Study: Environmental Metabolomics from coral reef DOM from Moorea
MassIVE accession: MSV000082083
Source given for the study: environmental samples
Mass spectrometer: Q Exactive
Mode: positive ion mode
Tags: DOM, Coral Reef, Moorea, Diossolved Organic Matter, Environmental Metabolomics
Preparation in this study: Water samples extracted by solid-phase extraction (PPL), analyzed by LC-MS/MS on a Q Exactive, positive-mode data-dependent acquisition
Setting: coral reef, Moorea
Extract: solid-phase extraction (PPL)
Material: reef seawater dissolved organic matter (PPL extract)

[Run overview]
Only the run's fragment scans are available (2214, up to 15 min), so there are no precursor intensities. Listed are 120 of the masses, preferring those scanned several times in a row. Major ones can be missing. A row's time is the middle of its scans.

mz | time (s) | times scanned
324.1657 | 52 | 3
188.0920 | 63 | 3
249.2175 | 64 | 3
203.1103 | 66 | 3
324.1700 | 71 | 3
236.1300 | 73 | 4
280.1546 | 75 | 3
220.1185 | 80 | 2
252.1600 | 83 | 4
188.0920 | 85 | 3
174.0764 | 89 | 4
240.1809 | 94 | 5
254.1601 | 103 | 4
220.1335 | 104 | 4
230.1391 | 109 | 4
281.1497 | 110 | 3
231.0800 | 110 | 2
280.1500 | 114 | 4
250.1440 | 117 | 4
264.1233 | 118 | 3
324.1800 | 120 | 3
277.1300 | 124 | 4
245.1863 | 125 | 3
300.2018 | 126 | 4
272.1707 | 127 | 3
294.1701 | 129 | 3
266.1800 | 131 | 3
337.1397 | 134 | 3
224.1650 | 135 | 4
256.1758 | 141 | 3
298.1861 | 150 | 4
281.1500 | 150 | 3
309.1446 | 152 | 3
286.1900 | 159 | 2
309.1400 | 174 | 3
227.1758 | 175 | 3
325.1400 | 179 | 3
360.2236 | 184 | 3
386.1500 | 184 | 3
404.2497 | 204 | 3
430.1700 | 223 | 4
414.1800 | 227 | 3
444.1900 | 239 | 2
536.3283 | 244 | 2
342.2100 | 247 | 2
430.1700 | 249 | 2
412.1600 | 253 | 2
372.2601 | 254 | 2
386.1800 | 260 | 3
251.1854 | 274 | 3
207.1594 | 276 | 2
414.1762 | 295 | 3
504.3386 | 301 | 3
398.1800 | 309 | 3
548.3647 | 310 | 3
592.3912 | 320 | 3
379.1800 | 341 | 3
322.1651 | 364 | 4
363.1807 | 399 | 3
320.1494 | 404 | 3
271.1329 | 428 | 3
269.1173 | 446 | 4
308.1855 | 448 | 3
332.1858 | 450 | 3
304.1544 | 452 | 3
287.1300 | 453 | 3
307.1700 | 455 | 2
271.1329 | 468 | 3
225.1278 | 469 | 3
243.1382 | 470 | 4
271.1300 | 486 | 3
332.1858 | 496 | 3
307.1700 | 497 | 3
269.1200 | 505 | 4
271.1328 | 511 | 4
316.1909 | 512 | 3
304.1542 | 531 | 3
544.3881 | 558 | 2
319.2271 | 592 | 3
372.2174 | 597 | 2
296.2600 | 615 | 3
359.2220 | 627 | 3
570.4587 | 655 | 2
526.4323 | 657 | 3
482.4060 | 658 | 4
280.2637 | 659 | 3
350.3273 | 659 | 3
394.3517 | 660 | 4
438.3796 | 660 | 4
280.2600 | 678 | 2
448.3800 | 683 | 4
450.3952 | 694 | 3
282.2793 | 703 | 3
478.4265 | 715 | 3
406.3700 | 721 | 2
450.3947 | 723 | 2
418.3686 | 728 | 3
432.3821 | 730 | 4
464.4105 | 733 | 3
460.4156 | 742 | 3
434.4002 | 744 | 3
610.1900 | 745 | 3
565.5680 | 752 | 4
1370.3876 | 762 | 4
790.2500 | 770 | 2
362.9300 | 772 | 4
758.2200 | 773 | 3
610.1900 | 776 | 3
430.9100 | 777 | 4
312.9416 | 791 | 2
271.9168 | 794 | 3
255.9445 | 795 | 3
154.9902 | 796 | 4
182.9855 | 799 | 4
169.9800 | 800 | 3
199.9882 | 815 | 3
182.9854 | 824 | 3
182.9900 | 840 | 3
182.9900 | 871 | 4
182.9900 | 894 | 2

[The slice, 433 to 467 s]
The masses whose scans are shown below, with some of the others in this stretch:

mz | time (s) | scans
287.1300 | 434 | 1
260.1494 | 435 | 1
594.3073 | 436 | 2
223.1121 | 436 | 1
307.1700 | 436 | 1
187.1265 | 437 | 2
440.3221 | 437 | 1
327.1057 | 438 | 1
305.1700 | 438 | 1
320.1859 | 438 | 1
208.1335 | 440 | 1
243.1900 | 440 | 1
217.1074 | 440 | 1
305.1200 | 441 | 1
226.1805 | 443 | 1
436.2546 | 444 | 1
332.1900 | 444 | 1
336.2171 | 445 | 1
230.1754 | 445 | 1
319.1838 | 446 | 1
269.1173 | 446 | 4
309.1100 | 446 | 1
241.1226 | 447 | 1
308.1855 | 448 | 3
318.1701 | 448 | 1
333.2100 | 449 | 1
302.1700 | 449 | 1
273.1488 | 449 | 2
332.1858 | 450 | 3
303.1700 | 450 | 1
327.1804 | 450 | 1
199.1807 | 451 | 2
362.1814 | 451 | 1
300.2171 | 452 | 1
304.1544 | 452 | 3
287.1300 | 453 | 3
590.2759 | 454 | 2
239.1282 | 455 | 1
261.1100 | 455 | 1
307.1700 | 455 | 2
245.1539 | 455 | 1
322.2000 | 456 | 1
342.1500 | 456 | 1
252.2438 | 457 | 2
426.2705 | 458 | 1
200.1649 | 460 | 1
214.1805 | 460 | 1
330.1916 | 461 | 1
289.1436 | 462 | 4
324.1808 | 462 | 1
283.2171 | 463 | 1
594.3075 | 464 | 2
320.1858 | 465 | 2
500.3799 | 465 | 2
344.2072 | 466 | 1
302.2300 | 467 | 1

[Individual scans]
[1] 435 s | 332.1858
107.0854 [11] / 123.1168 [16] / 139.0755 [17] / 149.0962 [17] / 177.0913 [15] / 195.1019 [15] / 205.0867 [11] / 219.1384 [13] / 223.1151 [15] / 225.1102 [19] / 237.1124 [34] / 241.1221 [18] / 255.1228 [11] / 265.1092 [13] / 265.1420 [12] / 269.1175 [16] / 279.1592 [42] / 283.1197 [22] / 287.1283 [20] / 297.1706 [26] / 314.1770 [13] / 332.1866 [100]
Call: Composition C19H26NO4+; not identified further. (p = 0.98).
Peaks:
- 332.1866 = C19H26NO4+ precursor
- 287.1283 = C17H19O4+ loss of C2H7N
- 279.1592 = C16H23O4+ loss of C3H3N
- 269.1175 = C17H17O3+
- 241.1221 = C16H17O2+ loss of C3H9NO2
- 237.1124 = C13H17O4+ loss of C6H9N
- 219.1384 = C14H19O2+
- 205.0867 = C12H13O3+
- 195.1019 = C11H15O3+
- 177.0913 = C11H13O2+
- 149.0962 = C10H13O+
- 139.0755 = C8H11O2+
- 123.1168 = C9H15+
- 107.0854 = C8H11+

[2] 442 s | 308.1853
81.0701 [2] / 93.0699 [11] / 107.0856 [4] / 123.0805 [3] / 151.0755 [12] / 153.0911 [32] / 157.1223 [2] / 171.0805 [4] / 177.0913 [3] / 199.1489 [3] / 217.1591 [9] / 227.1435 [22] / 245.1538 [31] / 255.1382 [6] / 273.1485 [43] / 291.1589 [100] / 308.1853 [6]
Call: Likely formula C17H22O4 ([M+NH4]+, ion C17H26NO4+). (p = 0.99).
Peaks:
- 308.1853 = C17H26NO4+ precursor
- 291.1589 = C17H23O4+ loss of NH3
- 273.1485 = C17H21O3+ loss of H2O + NH3
- 255.1382 = C17H19O2+ loss of 2 H2O + NH3
- 245.1538 = C16H21O2+ loss of CH5NO2
- 227.1435 = C16H19O+
- 217.1591 = C15H21O+ loss of C2H5NO3
- 153.0911 = C9H13O2+
- 151.0755 = C9H11O2+
- 107.0856 = C8H11+
- 93.0699 = C7H9+

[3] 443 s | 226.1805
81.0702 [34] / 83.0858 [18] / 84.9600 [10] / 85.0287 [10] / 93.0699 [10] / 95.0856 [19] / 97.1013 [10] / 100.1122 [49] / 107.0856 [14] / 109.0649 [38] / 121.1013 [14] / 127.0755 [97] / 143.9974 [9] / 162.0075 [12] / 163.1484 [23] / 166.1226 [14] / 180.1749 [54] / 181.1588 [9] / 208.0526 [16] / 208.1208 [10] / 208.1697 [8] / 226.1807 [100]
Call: Likely formula C13H23NO2 ([M+H]+, ion C13H24NO2+). (p = 0.84).
Peaks:
- 226.1807 = C13H24NO2+ precursor
- 208.1697 = C13H22NO+ loss of H2O
- 181.1588 = C12H21O+ loss of CH3NO
- 180.1749 = C12H22N+ loss of CH2O2
- 166.1226 = C10H16NO+ loss of C3H8O
- 163.1484 = C12H19+ loss of CH5NO2
- 127.0755 = C7H11O2+ loss of C6H13N
- 121.1013 = C9H13+
- 109.0649 = C7H9O+
- 107.0856 = C8H11+
- 100.1122 = C6H14N+
- 97.1013 = C7H13+
- 95.0856 = C7H11+
- 93.0699 = C7H9+
- 85.0287 = C4H5O2+
- 83.0858 = C6H11+
- 81.0702 = C6H9+

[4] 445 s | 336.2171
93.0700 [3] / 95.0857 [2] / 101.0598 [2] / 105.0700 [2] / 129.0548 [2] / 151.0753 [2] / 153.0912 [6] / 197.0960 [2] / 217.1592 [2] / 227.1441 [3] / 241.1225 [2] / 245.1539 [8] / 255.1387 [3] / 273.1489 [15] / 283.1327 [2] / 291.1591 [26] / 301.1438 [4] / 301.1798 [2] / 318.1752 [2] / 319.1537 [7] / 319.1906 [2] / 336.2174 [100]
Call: Composition C19H30NO4+; not identified further. (p = 0.97).
Peaks:
- 336.2174 = C19H30NO4+ precursor
- 319.1906 = C19H27O4+ loss of NH3
- 301.1798 = C19H25O3+ loss of H2O + NH3
- 291.1591 = C17H23O4+ loss of C2H7N
- 273.1489 = C17H21O3+
- 255.1387 = C17H19O2+
- 245.1539 = C16H21O2+ loss of C3H9NO2
- 241.1225 = C16H17O2+
- 227.1441 = C16H19O+
- 217.1592 = C15H21O+
- 153.0912 = C9H13O2+
- 151.0753 = C9H11O2+
- 129.0548 = C6H9O3+
- 105.0700 = C8H9+
- 101.0598 = C5H9O2+
- 95.0857 = C7H11+
- 93.0700 = C7H9+

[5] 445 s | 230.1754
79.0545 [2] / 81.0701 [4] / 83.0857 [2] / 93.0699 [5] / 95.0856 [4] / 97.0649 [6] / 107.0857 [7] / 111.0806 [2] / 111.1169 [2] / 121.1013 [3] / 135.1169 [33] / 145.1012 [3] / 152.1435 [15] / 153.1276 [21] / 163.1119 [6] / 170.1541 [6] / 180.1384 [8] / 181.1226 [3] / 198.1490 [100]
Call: Likely formula C12H23NO3 ([M+H]+, ion C12H24NO3+). (p = 1.00). Class: Fatty Acyls.
Peaks:
- 198.1490 = C11H20NO2+ loss of CH4O
- 180.1384 = C11H18NO+
- 170.1541 = C10H20NO+ loss of C2H4O2
- 163.1119 = C11H15O+
- 153.1276 = C10H17O+ loss of C2H7NO2
- 152.1435 = C10H18N+ loss of C2H6O3
- 135.1169 = C10H15+
- 107.0857 = C8H11+
- 97.0649 = C6H9O+
- 93.0699 = C7H9+

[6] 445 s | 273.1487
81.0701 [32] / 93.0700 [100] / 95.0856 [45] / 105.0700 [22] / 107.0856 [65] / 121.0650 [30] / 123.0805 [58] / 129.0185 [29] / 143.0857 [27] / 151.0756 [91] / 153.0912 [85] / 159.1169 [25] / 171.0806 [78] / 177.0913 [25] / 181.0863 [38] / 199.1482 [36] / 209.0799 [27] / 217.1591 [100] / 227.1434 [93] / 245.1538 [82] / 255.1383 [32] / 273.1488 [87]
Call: Appears at about the same time as scan 2, and the two masses fit one molecule, C17H22O4, as [M+NH4]+ there and [M+H-H2O]+ here. The ion is then C17H21O3+.
Peaks:
- 273.1488 = C17H21O3+ precursor
- 255.1383 = C17H19O2+ loss of H2O
- 245.1538 = C16H21O2+ loss of CO
- 227.1434 = C16H19O+ loss of CH2O2
- 217.1591 = C15H21O+ loss of C2O2
- 199.1482 = C15H19+ loss of C2H2O3
- 181.0863 = C10H13O3+ loss of C7H8
- 177.0913 = C11H13O2+ loss of C6H8O
- 171.0806 = C12H11O+
- 159.1169 = C12H15+
- 153.0912 = C9H13O2+
- 151.0756 = C9H11O2+
- 143.0857 = C11H11+
- 123.0805 = C8H11O+
- 121.0650 = C8H9O+
- 107.0856 = C8H11+
- 105.0700 = C8H9+
- 95.0856 = C7H11+
- 93.0700 = C7H9+
- 81.0701 = C6H9+

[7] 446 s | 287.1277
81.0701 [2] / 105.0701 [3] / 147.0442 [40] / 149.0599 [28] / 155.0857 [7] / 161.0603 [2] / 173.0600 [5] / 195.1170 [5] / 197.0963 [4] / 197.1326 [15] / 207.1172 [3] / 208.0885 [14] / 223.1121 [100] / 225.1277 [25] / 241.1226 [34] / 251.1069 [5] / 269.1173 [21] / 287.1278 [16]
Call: Composition C17H19O4+; not identified further. (p = 1.00).
Peaks:
- 287.1278 = C17H19O4+ precursor
- 269.1173 = C17H17O3+ loss of H2O
- 251.1069 = C17H15O2+ loss of 2 H2O
- 241.1226 = C16H17O2+ loss of CH2O2
- 225.1277 = C16H17O+ loss of CH2O3
- 223.1121 = C16H15O+ loss of CH2O2 + H2O
- 208.0885 = C15H12O+•
- 197.1326 = C15H17+ loss of C2H2O4
- 197.0963 = C14H13O+ loss of C3H6O3
- 195.1170 = C15H15+ loss of C2H4O4
- 173.0600 = C11H9O2+
- 155.0857 = C12H11+
- 149.0599 = C9H9O2+
- 147.0442 = C9H7O2+

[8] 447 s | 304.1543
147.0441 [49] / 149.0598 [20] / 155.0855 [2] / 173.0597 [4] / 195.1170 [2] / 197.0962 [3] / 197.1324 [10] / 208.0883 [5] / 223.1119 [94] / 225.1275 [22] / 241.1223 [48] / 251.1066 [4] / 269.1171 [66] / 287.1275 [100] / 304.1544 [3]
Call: Composition C17H22NO4+; not identified further. (p = 1.00).
Peaks:
- 304.1544 = C17H22NO4+ precursor
- 287.1275 = C17H19O4+ loss of NH3
- 269.1171 = C17H17O3+ loss of H2O + NH3
- 241.1223 = C16H17O2+ loss of CH5NO2
- 225.1275 = C16H17O+ loss of CH5NO3
- 223.1119 = C16H15O+
- 197.1324 = C15H17+
- 173.0597 = C11H9O2+
- 149.0598 = C9H9O2+
- 147.0441 = C9H7O2+

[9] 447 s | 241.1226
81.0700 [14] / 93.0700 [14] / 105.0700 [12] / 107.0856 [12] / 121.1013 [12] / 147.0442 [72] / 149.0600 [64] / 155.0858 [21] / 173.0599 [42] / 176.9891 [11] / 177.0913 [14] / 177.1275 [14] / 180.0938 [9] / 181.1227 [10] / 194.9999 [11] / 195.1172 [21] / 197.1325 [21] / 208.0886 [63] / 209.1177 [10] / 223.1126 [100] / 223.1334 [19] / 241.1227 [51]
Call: Composition C16H17O2+; not identified further. (p = 1.00).
Peaks:
- 241.1227 = C16H17O2+ precursor
- 223.1126 = C16H15O+ loss of H2O
- 208.0886 = C15H12O+•
- 197.1325 = C15H17+ loss of CO2
- 195.1172 = C15H15+ loss of CH2O2
- 177.0913 = C11H13O2+ loss of C5H4
- 173.0599 = C11H9O2+ loss of C5H8
- 155.0858 = C12H11+ loss of C4H6O2
- 149.0600 = C9H9O2+ loss of C7H8
- 147.0442 = C9H7O2+ loss of C7H10
- 121.1013 = C9H13+
- 107.0856 = C8H11+
- 105.0700 = C8H9+
- 93.0700 = C7H9+
- 81.0700 = C6H9+

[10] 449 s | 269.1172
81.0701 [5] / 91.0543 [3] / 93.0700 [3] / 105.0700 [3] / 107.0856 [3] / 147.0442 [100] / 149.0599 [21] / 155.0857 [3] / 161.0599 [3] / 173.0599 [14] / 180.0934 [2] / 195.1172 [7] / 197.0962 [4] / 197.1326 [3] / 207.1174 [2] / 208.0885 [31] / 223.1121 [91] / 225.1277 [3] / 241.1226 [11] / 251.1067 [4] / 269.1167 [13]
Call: Composition C17H17O3+; not identified further. (p = 1.00).
Peaks:
- 269.1167 = C17H17O3+ precursor
- 241.1226 = C16H17O2+ loss of CO
- 223.1121 = C16H15O+ loss of CH2O2
- 208.0885 = C15H12O+•
- 195.1172 = C15H15+ loss of C2H2O3
- 173.0599 = C11H9O2+ loss of C6H8O
- 149.0599 = C9H9O2+
- 147.0442 = C9H7O2+
- 81.0701 = C6H9+

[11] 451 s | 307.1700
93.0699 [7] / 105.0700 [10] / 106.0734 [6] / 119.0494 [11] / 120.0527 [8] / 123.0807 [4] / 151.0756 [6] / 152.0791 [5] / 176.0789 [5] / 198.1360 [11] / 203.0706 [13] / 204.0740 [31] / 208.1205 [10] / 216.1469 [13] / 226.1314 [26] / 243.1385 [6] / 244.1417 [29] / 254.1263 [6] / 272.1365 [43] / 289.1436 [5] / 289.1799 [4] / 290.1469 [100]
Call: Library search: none. No confident formula. Small ions: 105.0700 C8H9+, 93.0699 C7H9+.

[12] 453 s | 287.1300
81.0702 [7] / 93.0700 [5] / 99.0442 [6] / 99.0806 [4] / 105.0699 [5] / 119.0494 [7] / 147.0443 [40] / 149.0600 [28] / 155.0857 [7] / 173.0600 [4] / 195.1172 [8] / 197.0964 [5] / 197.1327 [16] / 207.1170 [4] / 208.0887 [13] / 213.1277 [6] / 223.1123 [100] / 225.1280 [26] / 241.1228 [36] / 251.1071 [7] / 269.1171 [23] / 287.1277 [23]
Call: Likely formula C17H18O4 ([M+H]+, ion C17H19O4+). (p = 0.72).
Peaks:
- 287.1277 = C17H19O4+ precursor
- 269.1171 = C17H17O3+ loss of H2O
- 251.1071 = C17H15O2+ loss of 2 H2O
- 241.1228 = C16H17O2+ loss of CH2O2
- 225.1280 = C16H17O+ loss of CH2O3
- 223.1123 = C16H15O+ loss of CH2O2 + H2O
- 213.1277 = C15H17O+ loss of C2H2O3
- 208.0887 = C15H12O+•
- 207.1170 = C16H15+ loss of CH4O4
- 197.1327 = C15H17+ loss of C2H2O4
- 197.0964 = C14H13O+ loss of C3H6O3
- 195.1172 = C15H15+ loss of C2H4O4
- 173.0600 = C11H9O2+
- 155.0857 = C12H11+
- 149.0600 = C9H9O2+
- 147.0443 = C9H7O2+
- 119.0494 = C8H7O+
- 105.0699 = C8H9+
- 99.0806 = C6H11O+
- 99.0442 = C5H7O2+
- 93.0700 = C7H9+
- 81.0702 = C6H9+

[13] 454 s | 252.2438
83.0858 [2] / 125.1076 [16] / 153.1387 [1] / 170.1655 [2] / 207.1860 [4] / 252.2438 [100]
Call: [M+H]+ of C15H29N3; best candidate, uncertain: 2,3-dicyclohexyl-1,1-dimethylguanidine, CN(C)C(=NC1CCCCC1)NC1CCCCC1. (p = 0.51). Class: Organonitrogen compounds.
Peaks:
- 252.2438 = C15H30N3+ precursor
- 207.1860 = C13H23N2+ loss of C2H7N
- 170.1655 = C9H20N3+ loss of C6H10
- 153.1387 = C9H17N2+ loss of C6H13N
- 125.1076 = C7H13N2+
- 83.0858 = C6H11+
Candidates for C15H29N3 [M+H]+, with the chance of each:
- 2,3-dicyclohexyl-1,1-dimethylguanidine, CN(C)C(=NC1CCCCC1)NC1CCCCC1 (0.51)
- something else (0.49)

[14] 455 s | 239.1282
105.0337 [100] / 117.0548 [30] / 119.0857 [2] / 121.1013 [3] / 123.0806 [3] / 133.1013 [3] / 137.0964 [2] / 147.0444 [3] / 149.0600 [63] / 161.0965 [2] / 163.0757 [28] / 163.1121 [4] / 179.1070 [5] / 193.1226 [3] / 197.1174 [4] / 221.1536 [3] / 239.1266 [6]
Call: Likely formula C13H18O4 ([M+H]+, ion C13H19O4+). (p = 0.99). Class: Benzene and substituted derivatives.
Peaks:
- 239.1266 = C13H19O4+ precursor
- 197.1174 = C11H17O3+ loss of C2H2O
- 179.1070 = C11H15O2+ loss of C2H4O2
- 163.0757 = C10H11O2+ loss of C3H8O2
- 149.0600 = C9H9O2+ loss of C4H10O2
- 117.0548 = C5H9O3+
- 105.0337 = C7H5O+

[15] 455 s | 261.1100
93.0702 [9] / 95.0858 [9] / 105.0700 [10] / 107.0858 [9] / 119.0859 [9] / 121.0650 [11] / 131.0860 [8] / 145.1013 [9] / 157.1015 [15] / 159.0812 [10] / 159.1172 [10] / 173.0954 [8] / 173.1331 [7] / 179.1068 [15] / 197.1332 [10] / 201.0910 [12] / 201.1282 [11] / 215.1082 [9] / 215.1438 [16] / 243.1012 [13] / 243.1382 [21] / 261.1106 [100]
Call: Elutes with scan 14, and the two masses fit one molecule, C13H18O4, as [M+H]+ there and [M+Na]+ here. The ion is then C13H18NaO4+.
Peaks:
- 261.1106 = C13H18NaO4+ precursor
- 201.0910 = C13H13O2+
- 179.1068 = C11H15O2+ loss of C2H3NaO2
- 173.0954 = C12H13O+
- 159.1172 = C12H15+
- 159.0812 = C11H11O+
- 157.1015 = C12H13+
- 145.1013 = C11H13+
- 131.0860 = C10H11+
- 121.0650 = C8H9O+
- 119.0859 = C9H11+
- 107.0858 = C8H11+
- 105.0700 = C8H9+
- 95.0858 = C7H11+
- 93.0702 = C7H9+

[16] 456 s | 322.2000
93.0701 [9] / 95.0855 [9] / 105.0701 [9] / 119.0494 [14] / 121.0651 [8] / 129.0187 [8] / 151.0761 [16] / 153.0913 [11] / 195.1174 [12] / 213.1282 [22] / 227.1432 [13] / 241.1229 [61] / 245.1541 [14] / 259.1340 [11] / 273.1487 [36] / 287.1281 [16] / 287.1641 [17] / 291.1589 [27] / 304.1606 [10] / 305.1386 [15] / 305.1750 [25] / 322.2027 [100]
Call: Tentative composition C18H28NO4+. (p = 0.78).
Peaks:
- 322.2027 = C18H28NO4+ precursor
- 305.1750 = C18H25O4+ loss of NH3
- 291.1589 = C17H23O4+ loss of CH5N
- 287.1641 = C18H23O3+ loss of H2O + NH3
- 273.1487 = C17H21O3+
- 259.1340 = C16H19O3+
- 245.1541 = C16H21O2+ loss of C2H7NO2
- 241.1229 = C16H17O2+
- 227.1432 = C16H19O+
- 213.1282 = C15H17O+
- 195.1174 = C15H15+
- 153.0913 = C9H13O2+
- 151.0761 = C9H11O2+
- 129.0187 = C5H5O4+
- 121.0651 = C8H9O+
- 119.0494 = C8H7O+
- 105.0701 = C8H9+
- 95.0855 = C7H11+
- 93.0701 = C7H9+

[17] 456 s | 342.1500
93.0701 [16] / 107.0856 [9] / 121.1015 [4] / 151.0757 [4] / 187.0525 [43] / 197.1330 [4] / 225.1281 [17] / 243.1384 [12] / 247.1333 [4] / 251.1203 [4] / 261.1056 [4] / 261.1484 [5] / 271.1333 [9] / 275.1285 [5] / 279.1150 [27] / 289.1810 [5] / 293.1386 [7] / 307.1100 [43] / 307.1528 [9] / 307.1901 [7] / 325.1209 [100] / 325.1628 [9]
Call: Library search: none. No confident formula. Small ions: 107.0856 C8H11+, 93.0701 C7H9+.

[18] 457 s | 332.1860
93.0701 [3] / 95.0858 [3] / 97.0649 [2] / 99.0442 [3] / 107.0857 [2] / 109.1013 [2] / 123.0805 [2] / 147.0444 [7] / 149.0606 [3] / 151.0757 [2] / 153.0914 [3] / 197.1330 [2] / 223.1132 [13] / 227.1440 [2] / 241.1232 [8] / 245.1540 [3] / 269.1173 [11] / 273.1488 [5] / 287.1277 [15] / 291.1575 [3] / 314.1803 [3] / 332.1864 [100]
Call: Tentative composition C19H26NO4+. (p = 0.75).
Peaks:
- 332.1864 = C19H26NO4+ precursor
- 287.1277 = C17H19O4+ loss of C2H7N
- 273.1488 = C17H21O3+ loss of C2H5NO
- 269.1173 = C17H17O3+
- 245.1540 = C16H21O2+ loss of C3H5NO2
- 241.1232 = C16H17O2+ loss of C3H9NO2
- 227.1440 = C16H19O+
- 197.1330 = C15H17+
- 153.0914 = C9H13O2+
- 151.0757 = C9H11O2+
- 149.0606 = C9H9O2+
- 147.0444 = C9H7O2+
- 123.0805 = C8H11O+
- 109.1013 = C8H13+
- 107.0857 = C8H11+
- 99.0442 = C5H7O2+
- 97.0649 = C6H9O+
- 95.0858 = C7H11+
- 93.0701 = C7H9+

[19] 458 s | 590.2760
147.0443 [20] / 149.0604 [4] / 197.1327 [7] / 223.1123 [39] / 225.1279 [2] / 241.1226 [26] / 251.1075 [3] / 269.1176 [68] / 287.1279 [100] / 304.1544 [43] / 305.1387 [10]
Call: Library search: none. Ranked ion formulas (unconfirmed): C34H40NO8+, score 0.66. The first would be C34H39NO8 as [M+H]+. If C34H40NO8+: fragment formulas: 305.1387 C17H21O5+, 304.1544 C17H22NO4+, 287.1279 C17H19O4+, 269.1176 C17H17O3+, 241.1226 C16H17O2+, 223.1123 C16H15O+, 197.1327 C15H17+, 149.0604 C9H9O2+, 147.0443 C9H7O2+.

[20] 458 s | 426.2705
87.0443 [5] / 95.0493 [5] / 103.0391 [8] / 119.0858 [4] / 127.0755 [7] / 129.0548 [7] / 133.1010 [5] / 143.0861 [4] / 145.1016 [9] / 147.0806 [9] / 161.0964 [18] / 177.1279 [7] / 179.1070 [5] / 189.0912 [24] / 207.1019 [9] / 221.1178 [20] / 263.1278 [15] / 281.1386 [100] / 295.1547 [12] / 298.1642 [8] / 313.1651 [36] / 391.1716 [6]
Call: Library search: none. Ranked ion formulas (unconfirmed): C19H40NO9+, score 0.19. Small ions: 145.1016 C11H13+, 133.1010 C10H13+, 129.0548 C6H9O3+, 127.0755 C7H11O2+, 103.0391 C4H7O3+.

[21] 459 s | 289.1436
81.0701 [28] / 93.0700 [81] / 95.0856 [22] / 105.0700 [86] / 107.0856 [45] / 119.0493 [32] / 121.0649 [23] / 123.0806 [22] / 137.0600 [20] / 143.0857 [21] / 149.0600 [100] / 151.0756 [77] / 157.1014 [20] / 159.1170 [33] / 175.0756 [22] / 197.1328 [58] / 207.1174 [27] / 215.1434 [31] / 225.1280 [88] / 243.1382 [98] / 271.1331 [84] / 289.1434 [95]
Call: Composition C17H21O4+; not identified further. (p = 1.00).
Peaks:
- 289.1434 = C17H21O4+ precursor
- 271.1331 = C17H19O3+ loss of H2O
- 243.1382 = C16H19O2+ loss of CH2O2
- 225.1280 = C16H17O+ loss of CH2O2 + H2O
- 215.1434 = C15H19O+ loss of C2H2O3
- 207.1174 = C16H15+
- 197.1328 = C15H17+ loss of C2H4O4
- 175.0756 = C11H11O2+
- 159.1170 = C12H15+
- 157.1014 = C12H13+
- 151.0756 = C9H11O2+
- 149.0600 = C9H9O2+
- 143.0857 = C11H11+
- 137.0600 = C8H9O2+
- 123.0806 = C8H11O+
- 121.0649 = C8H9O+
- 119.0493 = C8H7O+
- 107.0856 = C8H11+
- 105.0700 = C8H9+
- 95.0856 = C7H11+
- 93.0700 = C7H9+
- 81.0701 = C6H9+

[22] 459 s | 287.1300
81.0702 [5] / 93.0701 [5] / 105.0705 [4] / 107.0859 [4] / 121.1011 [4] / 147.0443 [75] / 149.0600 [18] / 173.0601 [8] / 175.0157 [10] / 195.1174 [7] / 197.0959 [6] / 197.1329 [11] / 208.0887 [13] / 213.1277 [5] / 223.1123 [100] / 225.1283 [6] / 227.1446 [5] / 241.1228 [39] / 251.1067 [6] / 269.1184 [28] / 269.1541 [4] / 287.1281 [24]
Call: Tentative composition C17H19O4+. (p = 0.80).
Peaks:
- 287.1281 = C17H19O4+ precursor
- 269.1184 = C17H17O3+ loss of H2O
- 251.1067 = C17H15O2+ loss of 2 H2O
- 241.1228 = C16H17O2+ loss of CH2O2
- 225.1283 = C16H17O+ loss of CH2O3
- 223.1123 = C16H15O+ loss of CH2O2 + H2O
- 213.1277 = C15H17O+ loss of C2H2O3
- 208.0887 = C15H12O+•
- 197.1329 = C15H17+ loss of C2H2O4
- 197.0959 = C14H13O+ loss of C3H6O3
- 195.1174 = C15H15+ loss of C2H4O4
- 173.0601 = C11H9O2+
- 149.0600 = C9H9O2+
- 147.0443 = C9H7O2+
- 93.0701 = C7H9+
- 81.0702 = C6H9+

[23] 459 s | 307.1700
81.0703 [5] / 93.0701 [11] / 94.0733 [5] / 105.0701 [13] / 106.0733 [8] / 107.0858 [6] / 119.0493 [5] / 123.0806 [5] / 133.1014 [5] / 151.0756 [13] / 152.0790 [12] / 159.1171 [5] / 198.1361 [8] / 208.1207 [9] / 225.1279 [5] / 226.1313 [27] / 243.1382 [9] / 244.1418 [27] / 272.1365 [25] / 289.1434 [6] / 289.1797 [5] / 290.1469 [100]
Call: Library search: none. No confident formula. Small ions: 159.1171 C12H15+, 123.0806 C8H11O+, 107.0858 C8H11+, 105.0701 C8H9+, 93.0701 C7H9+, 81.0703 C6H9+.

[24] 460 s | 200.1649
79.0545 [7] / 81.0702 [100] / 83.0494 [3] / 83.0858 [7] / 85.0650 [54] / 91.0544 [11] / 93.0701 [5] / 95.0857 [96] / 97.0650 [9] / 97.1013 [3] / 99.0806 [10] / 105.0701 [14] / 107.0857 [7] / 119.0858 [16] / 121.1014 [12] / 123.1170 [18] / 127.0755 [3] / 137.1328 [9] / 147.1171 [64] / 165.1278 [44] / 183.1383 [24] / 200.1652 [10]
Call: Composition C11H22NO2+; not identified further. (p = 0.96).
Peaks:
- 200.1652 = C11H22NO2+ precursor
- 183.1383 = C11H19O2+ loss of NH3
- 165.1278 = C11H17O+ loss of H2O + NH3
- 147.1171 = C11H15+ loss of 2 H2O + NH3
- 137.1328 = C10H17+ loss of CH5NO2
- 123.1170 = C9H15+ loss of C2H7NO2
- 121.1014 = C9H13+
- 119.0858 = C9H11+
- 107.0857 = C8H11+
- 105.0701 = C8H9+
- 99.0806 = C6H11O+
- 97.0650 = C6H9O+
- 95.0857 = C7H11+
- 93.0701 = C7H9+
- 91.0544 = C7H7+
- 85.0650 = C5H9O+
- 83.0858 = C6H11+
- 81.0702 = C6H9+
- 79.0545 = C6H7+

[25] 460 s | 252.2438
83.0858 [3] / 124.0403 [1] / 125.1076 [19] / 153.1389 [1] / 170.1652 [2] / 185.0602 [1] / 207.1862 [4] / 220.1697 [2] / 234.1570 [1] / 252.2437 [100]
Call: [M+H]+ of C15H29N3; best candidate, uncertain: 2,3-dicyclohexyl-1,1-dimethylguanidine, CN(C)C(=NC1CCCCC1)NC1CCCCC1. (p = 0.51). Class: Organonitrogen compounds.
Peaks:
- 252.2437 = C15H30N3+ precursor
- 207.1862 = C13H23N2+ loss of C2H7N
- 170.1652 = C9H20N3+ loss of C6H10
- 153.1389 = C9H17N2+ loss of C6H13N
- 125.1076 = C7H13N2+
- 83.0858 = C6H11+
Candidates for C15H29N3 [M+H]+, with the chance of each:
- 2,3-dicyclohexyl-1,1-dimethylguanidine, CN(C)C(=NC1CCCCC1)NC1CCCCC1 (0.51)
- something else (0.49)

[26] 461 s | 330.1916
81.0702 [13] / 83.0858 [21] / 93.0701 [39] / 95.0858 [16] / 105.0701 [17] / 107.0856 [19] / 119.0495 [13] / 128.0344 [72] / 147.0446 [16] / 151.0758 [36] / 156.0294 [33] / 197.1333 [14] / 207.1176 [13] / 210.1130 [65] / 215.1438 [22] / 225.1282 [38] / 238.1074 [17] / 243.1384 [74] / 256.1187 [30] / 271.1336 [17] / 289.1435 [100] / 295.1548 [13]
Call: Tentative composition C16H28NO6+. (p = 0.61).
Peaks:
- 295.1548 = C16H23O5+ loss of H2O + NH3
- 256.1187 = C12H18NO5+ loss of C4H10O
- 215.1438 = C15H19O+
- 210.1130 = C11H16NO3+
- 197.1333 = C15H17+
- 156.0294 = C6H6NO4+
- 151.0758 = C9H11O2+
- 147.0446 = C9H7O2+
- 128.0344 = C5H6NO3+
- 119.0495 = C8H7O+
- 107.0856 = C8H11+
- 105.0701 = C8H9+
- 95.0858 = C7H11+
- 93.0701 = C7H9+
- 83.0858 = C6H11+
- 81.0702 = C6H9+

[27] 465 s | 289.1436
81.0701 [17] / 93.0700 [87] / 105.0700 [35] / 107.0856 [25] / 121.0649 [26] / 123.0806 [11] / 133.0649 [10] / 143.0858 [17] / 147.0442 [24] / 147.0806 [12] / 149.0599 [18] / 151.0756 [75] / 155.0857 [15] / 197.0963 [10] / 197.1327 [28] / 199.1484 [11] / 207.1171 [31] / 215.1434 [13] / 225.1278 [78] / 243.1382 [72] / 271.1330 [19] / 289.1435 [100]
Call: Composition C17H21O4+; not identified further. (p = 1.00).
Peaks:
- 289.1435 = C17H21O4+ precursor
- 271.1330 = C17H19O3+ loss of H2O
- 243.1382 = C16H19O2+ loss of CH2O2
- 225.1278 = C16H17O+ loss of CH2O2 + H2O
- 215.1434 = C15H19O+ loss of C2H2O3
- 207.1171 = C16H15+
- 199.1484 = C15H19+ loss of C2H2O4
- 197.1327 = C15H17+ loss of C2H4O4
- 197.0963 = C14H13O+ loss of C3H8O3
- 155.0857 = C12H11+
- 151.0756 = C9H11O2+
- 149.0599 = C9H9O2+
- 147.0806 = C10H11O+
- 147.0442 = C9H7O2+
- 143.0858 = C11H11+
- 133.0649 = C9H9O+
- 123.0806 = C8H11O+
- 121.0649 = C8H9O+
- 107.0856 = C8H11+
- 105.0700 = C8H9+
- 93.0700 = C7H9+
- 81.0701 = C6H9+

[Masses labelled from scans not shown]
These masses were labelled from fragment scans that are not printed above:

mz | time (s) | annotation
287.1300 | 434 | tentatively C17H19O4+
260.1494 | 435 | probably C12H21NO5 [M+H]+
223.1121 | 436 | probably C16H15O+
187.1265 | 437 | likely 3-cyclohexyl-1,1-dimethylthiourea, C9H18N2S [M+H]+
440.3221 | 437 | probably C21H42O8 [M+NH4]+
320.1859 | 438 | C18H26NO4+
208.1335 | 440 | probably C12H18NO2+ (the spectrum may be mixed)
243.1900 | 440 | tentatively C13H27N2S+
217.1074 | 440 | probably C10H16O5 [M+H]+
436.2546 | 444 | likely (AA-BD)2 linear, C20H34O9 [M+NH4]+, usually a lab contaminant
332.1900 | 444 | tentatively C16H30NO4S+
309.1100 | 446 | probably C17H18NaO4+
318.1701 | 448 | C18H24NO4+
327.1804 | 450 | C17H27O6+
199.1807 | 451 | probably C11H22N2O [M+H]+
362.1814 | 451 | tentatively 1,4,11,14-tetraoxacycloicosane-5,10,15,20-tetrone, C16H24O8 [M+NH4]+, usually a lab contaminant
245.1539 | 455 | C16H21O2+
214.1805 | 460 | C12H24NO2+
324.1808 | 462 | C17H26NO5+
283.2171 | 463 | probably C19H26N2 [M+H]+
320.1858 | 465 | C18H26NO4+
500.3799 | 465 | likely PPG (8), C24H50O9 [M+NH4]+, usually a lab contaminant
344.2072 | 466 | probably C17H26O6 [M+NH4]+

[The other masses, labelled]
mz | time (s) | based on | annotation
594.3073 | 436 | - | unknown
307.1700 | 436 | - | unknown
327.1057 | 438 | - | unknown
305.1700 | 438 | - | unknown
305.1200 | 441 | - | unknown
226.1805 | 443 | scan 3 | probably C13H23NO2 [M+H]+
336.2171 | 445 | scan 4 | C19H30NO4+
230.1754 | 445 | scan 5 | probably C12H23NO3 [M+H]+
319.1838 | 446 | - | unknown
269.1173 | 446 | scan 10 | C17H17O3+
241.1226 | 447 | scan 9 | C16H17O2+
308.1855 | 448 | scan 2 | probably C17H22O4 [M+NH4]+
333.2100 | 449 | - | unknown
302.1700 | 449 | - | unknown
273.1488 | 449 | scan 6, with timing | probably [M+H-H2O]+ of the molecule that gives 308.1855 (C17H22O4)
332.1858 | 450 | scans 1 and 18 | C19H26NO4+
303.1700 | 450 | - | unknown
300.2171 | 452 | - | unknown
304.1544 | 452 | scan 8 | C17H22NO4+
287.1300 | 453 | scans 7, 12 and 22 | probably C17H18O4 [M+H]+
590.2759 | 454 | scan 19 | unknown
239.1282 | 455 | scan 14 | probably C13H18O4 [M+H]+
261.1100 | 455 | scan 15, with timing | probably [M+Na]+ of the molecule that gives 239.1282 (C13H18O4)
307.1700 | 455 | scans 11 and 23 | unknown
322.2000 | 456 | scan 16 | tentatively C18H28NO4+
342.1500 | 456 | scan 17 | unknown
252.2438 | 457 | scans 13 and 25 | tentatively 2,3-dicyclohexyl-1,1-dimethylguanidine, C15H29N3 [M+H]+, usually a lab contaminant
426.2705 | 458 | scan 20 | unknown
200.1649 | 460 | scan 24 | C11H22NO2+
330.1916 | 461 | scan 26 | tentatively C16H28NO6+
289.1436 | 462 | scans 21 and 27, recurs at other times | C17H21O4+ (perhaps background, or a peak's tail)
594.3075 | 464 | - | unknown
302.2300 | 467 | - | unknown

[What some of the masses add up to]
- At 448 s, 2 masses probably come from one molecule, C17H22O4: 308.1855 [M+NH4]+ and 273.1488 [M+H-H2O]+.
- At 455 s, 2 masses probably come from one molecule, C13H18O4: 239.1282 [M+H]+ and 261.1100 [M+Na]+.